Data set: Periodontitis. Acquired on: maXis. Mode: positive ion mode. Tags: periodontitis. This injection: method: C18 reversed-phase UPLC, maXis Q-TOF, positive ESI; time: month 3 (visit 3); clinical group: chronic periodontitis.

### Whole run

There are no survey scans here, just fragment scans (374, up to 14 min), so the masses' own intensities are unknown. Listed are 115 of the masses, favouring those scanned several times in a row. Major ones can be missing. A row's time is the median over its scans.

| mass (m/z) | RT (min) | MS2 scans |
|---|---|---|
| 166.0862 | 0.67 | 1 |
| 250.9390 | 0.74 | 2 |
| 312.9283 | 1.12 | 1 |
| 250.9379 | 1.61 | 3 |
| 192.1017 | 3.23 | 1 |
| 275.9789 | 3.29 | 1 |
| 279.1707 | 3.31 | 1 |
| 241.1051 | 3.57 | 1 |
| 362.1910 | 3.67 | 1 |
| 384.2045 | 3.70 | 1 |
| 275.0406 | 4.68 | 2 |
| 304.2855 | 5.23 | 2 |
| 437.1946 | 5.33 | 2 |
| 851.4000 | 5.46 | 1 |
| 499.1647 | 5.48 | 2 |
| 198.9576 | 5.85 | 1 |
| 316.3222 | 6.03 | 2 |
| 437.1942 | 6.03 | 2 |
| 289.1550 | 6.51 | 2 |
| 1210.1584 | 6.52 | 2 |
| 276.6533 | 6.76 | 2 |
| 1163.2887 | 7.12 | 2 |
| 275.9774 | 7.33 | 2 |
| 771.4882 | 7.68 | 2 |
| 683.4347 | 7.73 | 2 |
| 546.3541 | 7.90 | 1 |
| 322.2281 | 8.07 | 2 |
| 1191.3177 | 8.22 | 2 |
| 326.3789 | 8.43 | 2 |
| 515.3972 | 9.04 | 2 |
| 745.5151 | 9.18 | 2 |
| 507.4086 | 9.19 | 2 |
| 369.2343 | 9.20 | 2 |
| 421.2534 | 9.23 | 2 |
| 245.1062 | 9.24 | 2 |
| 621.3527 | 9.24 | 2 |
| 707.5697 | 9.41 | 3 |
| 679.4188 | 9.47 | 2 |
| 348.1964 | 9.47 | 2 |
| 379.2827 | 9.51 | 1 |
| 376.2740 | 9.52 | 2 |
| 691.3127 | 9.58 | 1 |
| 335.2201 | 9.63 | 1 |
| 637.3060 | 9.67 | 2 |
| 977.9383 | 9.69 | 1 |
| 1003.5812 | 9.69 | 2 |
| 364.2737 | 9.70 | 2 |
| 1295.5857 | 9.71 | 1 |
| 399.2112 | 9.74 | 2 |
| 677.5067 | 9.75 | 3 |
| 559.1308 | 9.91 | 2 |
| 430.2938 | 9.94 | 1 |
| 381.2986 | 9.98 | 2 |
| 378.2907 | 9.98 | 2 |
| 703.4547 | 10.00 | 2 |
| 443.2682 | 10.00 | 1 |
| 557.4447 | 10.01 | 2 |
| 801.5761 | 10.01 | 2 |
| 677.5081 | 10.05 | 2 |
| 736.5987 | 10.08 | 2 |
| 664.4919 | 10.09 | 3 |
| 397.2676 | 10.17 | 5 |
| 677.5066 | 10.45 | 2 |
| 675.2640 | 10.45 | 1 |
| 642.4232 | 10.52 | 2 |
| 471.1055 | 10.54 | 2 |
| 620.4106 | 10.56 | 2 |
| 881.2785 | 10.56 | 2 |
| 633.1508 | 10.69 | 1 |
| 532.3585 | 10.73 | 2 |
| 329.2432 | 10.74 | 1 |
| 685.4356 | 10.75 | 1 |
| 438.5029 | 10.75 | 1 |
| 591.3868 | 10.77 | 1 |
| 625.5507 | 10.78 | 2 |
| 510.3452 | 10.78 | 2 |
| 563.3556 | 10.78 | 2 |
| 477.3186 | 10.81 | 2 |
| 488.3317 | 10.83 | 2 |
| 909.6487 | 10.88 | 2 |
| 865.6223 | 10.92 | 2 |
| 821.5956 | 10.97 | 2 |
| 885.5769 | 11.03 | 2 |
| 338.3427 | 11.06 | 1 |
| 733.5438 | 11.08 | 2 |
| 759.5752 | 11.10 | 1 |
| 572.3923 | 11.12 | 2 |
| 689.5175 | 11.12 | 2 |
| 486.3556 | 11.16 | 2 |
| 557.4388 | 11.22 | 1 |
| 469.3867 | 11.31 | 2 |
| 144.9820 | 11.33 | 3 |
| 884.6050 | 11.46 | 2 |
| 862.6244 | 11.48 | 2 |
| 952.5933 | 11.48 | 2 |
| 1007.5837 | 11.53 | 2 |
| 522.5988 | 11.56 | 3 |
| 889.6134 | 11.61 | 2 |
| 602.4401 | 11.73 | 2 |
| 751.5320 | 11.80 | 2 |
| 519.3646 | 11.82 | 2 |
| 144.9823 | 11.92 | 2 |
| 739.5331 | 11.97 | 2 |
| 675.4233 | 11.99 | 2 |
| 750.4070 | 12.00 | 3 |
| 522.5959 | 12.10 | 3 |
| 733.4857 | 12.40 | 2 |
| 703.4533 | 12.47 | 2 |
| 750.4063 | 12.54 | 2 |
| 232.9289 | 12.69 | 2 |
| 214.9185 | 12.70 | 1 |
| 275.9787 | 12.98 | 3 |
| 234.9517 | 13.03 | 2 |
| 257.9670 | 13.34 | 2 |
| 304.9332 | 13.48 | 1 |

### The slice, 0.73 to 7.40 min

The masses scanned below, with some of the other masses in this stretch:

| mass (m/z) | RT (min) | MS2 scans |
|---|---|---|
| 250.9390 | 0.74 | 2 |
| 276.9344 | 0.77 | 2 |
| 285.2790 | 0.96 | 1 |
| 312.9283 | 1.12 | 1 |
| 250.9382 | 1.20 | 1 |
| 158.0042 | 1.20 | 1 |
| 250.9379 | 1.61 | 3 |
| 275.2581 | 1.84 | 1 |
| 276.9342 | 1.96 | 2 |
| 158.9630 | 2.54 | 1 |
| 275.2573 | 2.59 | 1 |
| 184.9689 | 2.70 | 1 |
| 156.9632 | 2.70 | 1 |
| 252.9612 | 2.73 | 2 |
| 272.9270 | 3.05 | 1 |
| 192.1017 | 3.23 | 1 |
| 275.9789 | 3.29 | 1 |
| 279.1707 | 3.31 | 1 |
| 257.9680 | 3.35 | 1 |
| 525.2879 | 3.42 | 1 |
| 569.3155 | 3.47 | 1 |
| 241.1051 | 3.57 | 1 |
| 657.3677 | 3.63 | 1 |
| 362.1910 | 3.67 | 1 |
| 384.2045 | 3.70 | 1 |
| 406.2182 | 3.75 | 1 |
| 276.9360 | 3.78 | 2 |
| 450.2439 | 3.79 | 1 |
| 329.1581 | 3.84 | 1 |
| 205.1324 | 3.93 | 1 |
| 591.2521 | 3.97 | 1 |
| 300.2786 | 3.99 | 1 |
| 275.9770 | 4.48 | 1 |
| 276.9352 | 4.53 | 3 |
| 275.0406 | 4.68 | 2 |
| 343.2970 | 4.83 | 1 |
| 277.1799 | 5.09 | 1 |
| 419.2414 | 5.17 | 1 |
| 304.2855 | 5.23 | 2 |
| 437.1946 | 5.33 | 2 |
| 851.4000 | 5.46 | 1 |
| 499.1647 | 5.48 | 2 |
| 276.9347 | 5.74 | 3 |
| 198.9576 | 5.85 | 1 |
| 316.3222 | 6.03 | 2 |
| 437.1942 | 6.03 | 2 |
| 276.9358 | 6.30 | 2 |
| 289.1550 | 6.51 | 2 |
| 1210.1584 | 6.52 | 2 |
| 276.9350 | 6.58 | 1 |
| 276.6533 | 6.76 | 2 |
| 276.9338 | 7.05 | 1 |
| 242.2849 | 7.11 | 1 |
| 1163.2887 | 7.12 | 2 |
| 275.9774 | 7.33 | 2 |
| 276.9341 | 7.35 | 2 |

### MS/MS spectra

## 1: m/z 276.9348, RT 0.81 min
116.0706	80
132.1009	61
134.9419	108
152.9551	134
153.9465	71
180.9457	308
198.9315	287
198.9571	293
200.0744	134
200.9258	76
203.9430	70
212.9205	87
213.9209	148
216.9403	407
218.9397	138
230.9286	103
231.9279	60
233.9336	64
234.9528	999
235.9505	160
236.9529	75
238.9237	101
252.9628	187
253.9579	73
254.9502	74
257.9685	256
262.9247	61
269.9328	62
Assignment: Reads as inorganic or metal-containing ion. Estimated probability 0.80.

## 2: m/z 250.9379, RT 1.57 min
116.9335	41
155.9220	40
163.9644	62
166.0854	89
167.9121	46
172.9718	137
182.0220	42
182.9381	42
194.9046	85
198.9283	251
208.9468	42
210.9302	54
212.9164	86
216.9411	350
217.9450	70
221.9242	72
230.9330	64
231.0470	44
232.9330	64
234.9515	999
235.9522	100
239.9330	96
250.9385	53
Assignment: Reads as inorganic or metal-containing ion. This scan alone may not settle the call. Estimated probability 0.78.

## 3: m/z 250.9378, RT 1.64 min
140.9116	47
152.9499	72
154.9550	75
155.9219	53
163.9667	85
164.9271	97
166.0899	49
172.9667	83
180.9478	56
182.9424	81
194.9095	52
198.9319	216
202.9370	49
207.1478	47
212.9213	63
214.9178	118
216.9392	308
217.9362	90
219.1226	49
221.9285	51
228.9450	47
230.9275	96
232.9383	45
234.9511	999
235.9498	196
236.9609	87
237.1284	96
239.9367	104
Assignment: Reads as inorganic or metal-containing ion. This scan alone may not settle the call. Estimated probability 0.78.

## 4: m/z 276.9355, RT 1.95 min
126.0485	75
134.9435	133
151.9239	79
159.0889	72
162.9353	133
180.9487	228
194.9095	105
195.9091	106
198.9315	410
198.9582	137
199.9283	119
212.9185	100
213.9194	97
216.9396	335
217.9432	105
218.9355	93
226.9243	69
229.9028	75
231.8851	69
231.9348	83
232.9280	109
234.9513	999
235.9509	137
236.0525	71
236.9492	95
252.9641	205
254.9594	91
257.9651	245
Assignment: Reads as inorganic or metal-containing ion. Estimated probability 0.80.

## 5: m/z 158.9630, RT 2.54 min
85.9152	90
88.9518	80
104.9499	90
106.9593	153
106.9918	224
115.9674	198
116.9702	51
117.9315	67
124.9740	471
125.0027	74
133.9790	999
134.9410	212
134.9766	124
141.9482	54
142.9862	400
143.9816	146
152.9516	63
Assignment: Reads as salt cluster ion. Estimated probability 0.80.

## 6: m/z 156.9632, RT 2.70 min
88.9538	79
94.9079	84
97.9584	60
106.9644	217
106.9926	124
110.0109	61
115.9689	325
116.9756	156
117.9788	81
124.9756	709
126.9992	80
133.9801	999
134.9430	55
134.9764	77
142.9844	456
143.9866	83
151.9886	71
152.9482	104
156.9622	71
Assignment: Reads as inorganic or metal-containing ion. Estimated probability 0.80.

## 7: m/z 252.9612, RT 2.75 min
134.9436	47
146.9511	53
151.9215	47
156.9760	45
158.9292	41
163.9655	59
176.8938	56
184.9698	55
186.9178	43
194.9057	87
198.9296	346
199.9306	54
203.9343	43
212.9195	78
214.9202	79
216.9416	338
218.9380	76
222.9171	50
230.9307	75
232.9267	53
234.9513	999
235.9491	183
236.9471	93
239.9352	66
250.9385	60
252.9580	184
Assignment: Reads as inorganic or metal-containing ion. This scan alone may not settle the call. Estimated probability 0.76.

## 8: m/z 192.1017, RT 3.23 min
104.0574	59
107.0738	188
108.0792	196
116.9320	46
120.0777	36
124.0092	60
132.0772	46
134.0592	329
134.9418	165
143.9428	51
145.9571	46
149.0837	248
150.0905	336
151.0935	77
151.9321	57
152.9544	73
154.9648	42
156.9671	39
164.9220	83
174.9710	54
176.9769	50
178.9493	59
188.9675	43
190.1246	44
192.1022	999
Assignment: Fragment formulas: 150.0905 C9H12NO+, 134.0592 C8H8NO+. Composition C11H14NO2+; not identified further. Estimated probability 0.95.

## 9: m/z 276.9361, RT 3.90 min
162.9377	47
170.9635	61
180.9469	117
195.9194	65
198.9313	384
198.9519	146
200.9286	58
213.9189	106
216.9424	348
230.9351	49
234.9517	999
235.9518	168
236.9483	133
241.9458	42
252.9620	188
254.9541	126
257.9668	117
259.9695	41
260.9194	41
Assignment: Reads as inorganic or metal-containing ion. Estimated probability 0.80.

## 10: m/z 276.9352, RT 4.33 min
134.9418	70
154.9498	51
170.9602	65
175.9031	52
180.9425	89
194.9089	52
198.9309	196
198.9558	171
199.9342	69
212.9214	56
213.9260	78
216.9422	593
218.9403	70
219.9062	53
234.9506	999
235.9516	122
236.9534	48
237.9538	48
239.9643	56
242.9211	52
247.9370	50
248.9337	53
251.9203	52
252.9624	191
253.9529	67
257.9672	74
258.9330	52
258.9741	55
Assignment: Reads as inorganic or metal-containing ion. Estimated probability 0.80.

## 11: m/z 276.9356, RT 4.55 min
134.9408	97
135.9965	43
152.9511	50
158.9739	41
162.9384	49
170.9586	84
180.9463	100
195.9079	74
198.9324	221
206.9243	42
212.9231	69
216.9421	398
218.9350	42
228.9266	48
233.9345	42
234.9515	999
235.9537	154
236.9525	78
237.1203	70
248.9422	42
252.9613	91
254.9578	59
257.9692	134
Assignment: Reads as inorganic or metal-containing ion. Estimated probability 0.80.

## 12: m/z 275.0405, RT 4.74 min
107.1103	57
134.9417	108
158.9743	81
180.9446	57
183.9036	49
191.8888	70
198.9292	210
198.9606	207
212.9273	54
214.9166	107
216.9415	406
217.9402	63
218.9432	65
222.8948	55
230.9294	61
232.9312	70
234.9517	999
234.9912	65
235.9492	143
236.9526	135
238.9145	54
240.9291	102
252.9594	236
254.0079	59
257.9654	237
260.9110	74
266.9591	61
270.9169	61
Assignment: Reads as inorganic or metal-containing ion. Estimated probability 0.80.

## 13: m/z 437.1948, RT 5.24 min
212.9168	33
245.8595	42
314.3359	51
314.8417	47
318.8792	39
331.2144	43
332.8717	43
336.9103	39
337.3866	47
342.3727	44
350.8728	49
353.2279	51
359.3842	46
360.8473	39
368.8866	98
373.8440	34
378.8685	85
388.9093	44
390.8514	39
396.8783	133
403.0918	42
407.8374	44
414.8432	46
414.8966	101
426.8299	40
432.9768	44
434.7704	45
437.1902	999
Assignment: Best ion formula, uncertain: C24H30NaO6+. This ion alone may not settle the call.

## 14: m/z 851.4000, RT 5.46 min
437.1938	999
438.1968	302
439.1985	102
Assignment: Best ion formula, uncertain: C48H60NaO12+. Estimated probability 0.74.

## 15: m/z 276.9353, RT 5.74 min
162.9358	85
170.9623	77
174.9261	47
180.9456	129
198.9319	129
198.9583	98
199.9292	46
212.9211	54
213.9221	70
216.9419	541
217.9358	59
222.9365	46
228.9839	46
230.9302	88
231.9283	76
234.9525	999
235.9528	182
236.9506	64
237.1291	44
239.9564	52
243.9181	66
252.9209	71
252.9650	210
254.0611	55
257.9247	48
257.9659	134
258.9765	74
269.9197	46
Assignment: Reads as inorganic or metal-containing ion. Estimated probability 0.80.

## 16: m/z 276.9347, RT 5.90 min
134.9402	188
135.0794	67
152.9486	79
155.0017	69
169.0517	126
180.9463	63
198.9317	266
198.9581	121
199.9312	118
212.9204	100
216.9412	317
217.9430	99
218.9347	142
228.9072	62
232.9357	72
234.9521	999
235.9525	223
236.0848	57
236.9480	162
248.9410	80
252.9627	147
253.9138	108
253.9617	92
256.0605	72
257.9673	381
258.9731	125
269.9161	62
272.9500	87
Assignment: Reads as inorganic or metal-containing ion. Estimated probability 0.80.

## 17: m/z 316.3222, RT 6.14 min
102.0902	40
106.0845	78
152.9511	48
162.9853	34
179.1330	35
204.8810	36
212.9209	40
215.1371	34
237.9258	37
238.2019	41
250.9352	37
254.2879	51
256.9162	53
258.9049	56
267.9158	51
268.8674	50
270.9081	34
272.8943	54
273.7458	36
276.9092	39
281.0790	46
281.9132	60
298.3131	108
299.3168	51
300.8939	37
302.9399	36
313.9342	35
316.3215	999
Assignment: Best ion formula, uncertain: C19H42NO2+.

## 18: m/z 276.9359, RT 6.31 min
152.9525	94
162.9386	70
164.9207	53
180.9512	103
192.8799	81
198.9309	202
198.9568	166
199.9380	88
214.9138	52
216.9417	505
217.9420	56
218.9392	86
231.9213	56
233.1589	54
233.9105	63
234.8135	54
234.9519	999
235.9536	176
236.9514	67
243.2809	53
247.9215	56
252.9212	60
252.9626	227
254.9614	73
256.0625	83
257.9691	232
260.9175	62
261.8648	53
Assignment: Reads as inorganic or metal-containing ion. Estimated probability 0.80.

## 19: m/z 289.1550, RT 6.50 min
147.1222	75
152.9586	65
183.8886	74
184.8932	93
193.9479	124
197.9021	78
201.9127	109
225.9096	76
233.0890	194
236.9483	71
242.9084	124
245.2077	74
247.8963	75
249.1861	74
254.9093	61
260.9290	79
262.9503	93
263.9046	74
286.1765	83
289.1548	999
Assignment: Best ion formula, uncertain: C12H27NaO4P+. This scan alone may not settle the call.

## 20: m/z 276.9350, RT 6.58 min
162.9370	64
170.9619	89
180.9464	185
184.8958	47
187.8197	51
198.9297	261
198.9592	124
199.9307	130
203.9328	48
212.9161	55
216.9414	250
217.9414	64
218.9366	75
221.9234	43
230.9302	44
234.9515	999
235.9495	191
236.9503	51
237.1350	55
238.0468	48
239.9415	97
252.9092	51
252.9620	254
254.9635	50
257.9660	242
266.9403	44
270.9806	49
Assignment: Reads as inorganic or metal-containing ion. Estimated probability 0.80.

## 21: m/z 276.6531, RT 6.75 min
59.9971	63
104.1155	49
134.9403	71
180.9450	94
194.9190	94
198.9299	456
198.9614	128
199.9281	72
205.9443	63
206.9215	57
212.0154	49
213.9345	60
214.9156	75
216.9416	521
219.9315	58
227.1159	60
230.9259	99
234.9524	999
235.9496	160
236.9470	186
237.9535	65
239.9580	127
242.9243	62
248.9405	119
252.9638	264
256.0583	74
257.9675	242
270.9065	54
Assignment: Reads as inorganic or metal-containing ion. Estimated probability 0.80.

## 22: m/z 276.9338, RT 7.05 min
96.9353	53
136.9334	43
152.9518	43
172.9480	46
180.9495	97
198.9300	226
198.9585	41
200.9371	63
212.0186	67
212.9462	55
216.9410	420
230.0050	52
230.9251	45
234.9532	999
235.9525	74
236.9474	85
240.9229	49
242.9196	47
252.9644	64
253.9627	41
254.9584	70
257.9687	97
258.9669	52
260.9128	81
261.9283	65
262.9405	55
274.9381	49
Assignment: Reads as inorganic or metal-containing ion. Estimated probability 0.80.

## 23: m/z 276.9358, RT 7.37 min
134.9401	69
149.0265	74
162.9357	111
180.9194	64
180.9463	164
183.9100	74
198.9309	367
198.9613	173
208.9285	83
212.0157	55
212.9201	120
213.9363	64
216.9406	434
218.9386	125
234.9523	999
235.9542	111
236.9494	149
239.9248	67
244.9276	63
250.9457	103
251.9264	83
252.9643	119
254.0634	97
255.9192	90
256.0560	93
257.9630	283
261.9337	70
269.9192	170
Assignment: Reads as inorganic or metal-containing ion. Estimated probability 0.80.

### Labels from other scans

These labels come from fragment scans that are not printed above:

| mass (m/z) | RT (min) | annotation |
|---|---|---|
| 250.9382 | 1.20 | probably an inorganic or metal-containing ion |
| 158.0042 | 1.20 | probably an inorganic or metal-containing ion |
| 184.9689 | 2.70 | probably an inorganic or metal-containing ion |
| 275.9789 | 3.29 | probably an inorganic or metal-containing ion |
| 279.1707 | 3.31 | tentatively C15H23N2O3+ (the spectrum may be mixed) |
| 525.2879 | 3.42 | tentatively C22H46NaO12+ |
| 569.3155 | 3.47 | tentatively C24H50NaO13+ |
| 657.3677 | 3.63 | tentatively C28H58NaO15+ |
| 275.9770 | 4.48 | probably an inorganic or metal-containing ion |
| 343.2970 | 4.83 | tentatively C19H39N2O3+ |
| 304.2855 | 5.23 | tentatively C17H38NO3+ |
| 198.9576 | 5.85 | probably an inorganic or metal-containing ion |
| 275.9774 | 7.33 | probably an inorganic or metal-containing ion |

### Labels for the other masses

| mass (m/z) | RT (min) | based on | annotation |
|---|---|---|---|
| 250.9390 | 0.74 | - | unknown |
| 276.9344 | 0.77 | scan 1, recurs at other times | probably an inorganic or metal-containing ion (perhaps background, or a peak's tail) |
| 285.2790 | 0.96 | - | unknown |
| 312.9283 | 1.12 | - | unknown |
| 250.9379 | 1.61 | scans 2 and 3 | probably an inorganic or metal-containing ion |
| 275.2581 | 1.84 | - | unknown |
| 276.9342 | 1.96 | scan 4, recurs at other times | probably an inorganic or metal-containing ion (perhaps background, or a peak's tail) |
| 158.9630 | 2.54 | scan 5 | probably a salt cluster ion |
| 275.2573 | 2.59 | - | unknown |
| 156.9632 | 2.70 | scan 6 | probably an inorganic or metal-containing ion |
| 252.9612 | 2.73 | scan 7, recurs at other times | probably an inorganic or metal-containing ion (perhaps background, or a peak's tail) |
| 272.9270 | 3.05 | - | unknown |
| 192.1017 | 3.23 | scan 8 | C11H14NO2+ |
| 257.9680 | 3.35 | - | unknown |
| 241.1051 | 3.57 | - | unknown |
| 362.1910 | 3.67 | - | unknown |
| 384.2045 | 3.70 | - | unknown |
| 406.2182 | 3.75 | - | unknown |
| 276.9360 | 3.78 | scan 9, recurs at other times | probably an inorganic or metal-containing ion (perhaps background, or a peak's tail) |
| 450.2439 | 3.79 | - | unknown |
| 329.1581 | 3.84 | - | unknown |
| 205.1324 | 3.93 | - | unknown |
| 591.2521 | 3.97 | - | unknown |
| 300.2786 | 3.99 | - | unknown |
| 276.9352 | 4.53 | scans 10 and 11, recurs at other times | probably an inorganic or metal-containing ion (perhaps background, or a peak's tail) |
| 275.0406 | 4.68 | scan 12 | probably an inorganic or metal-containing ion |
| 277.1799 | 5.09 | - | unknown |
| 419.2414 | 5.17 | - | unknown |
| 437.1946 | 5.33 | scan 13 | tentatively C24H30NaO6+ |
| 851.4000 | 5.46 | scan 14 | tentatively C48H60NaO12+ |
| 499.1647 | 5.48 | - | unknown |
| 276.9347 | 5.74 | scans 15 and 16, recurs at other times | probably an inorganic or metal-containing ion (perhaps background, or a peak's tail) |
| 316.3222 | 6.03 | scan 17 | tentatively C19H42NO2+ |
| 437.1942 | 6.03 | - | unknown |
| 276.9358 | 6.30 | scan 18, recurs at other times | probably an inorganic or metal-containing ion (perhaps background, or a peak's tail) |
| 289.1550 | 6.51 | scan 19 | tentatively C12H27NaO4P+ |
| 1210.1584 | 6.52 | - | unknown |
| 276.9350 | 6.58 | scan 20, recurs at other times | probably an inorganic or metal-containing ion (perhaps background, or a peak's tail) |
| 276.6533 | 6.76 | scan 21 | probably an inorganic or metal-containing ion |
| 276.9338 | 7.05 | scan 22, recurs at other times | probably an inorganic or metal-containing ion (perhaps background, or a peak's tail) |
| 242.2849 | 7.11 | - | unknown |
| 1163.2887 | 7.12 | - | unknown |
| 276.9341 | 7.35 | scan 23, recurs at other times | probably an inorganic or metal-containing ion (perhaps background, or a peak's tail) |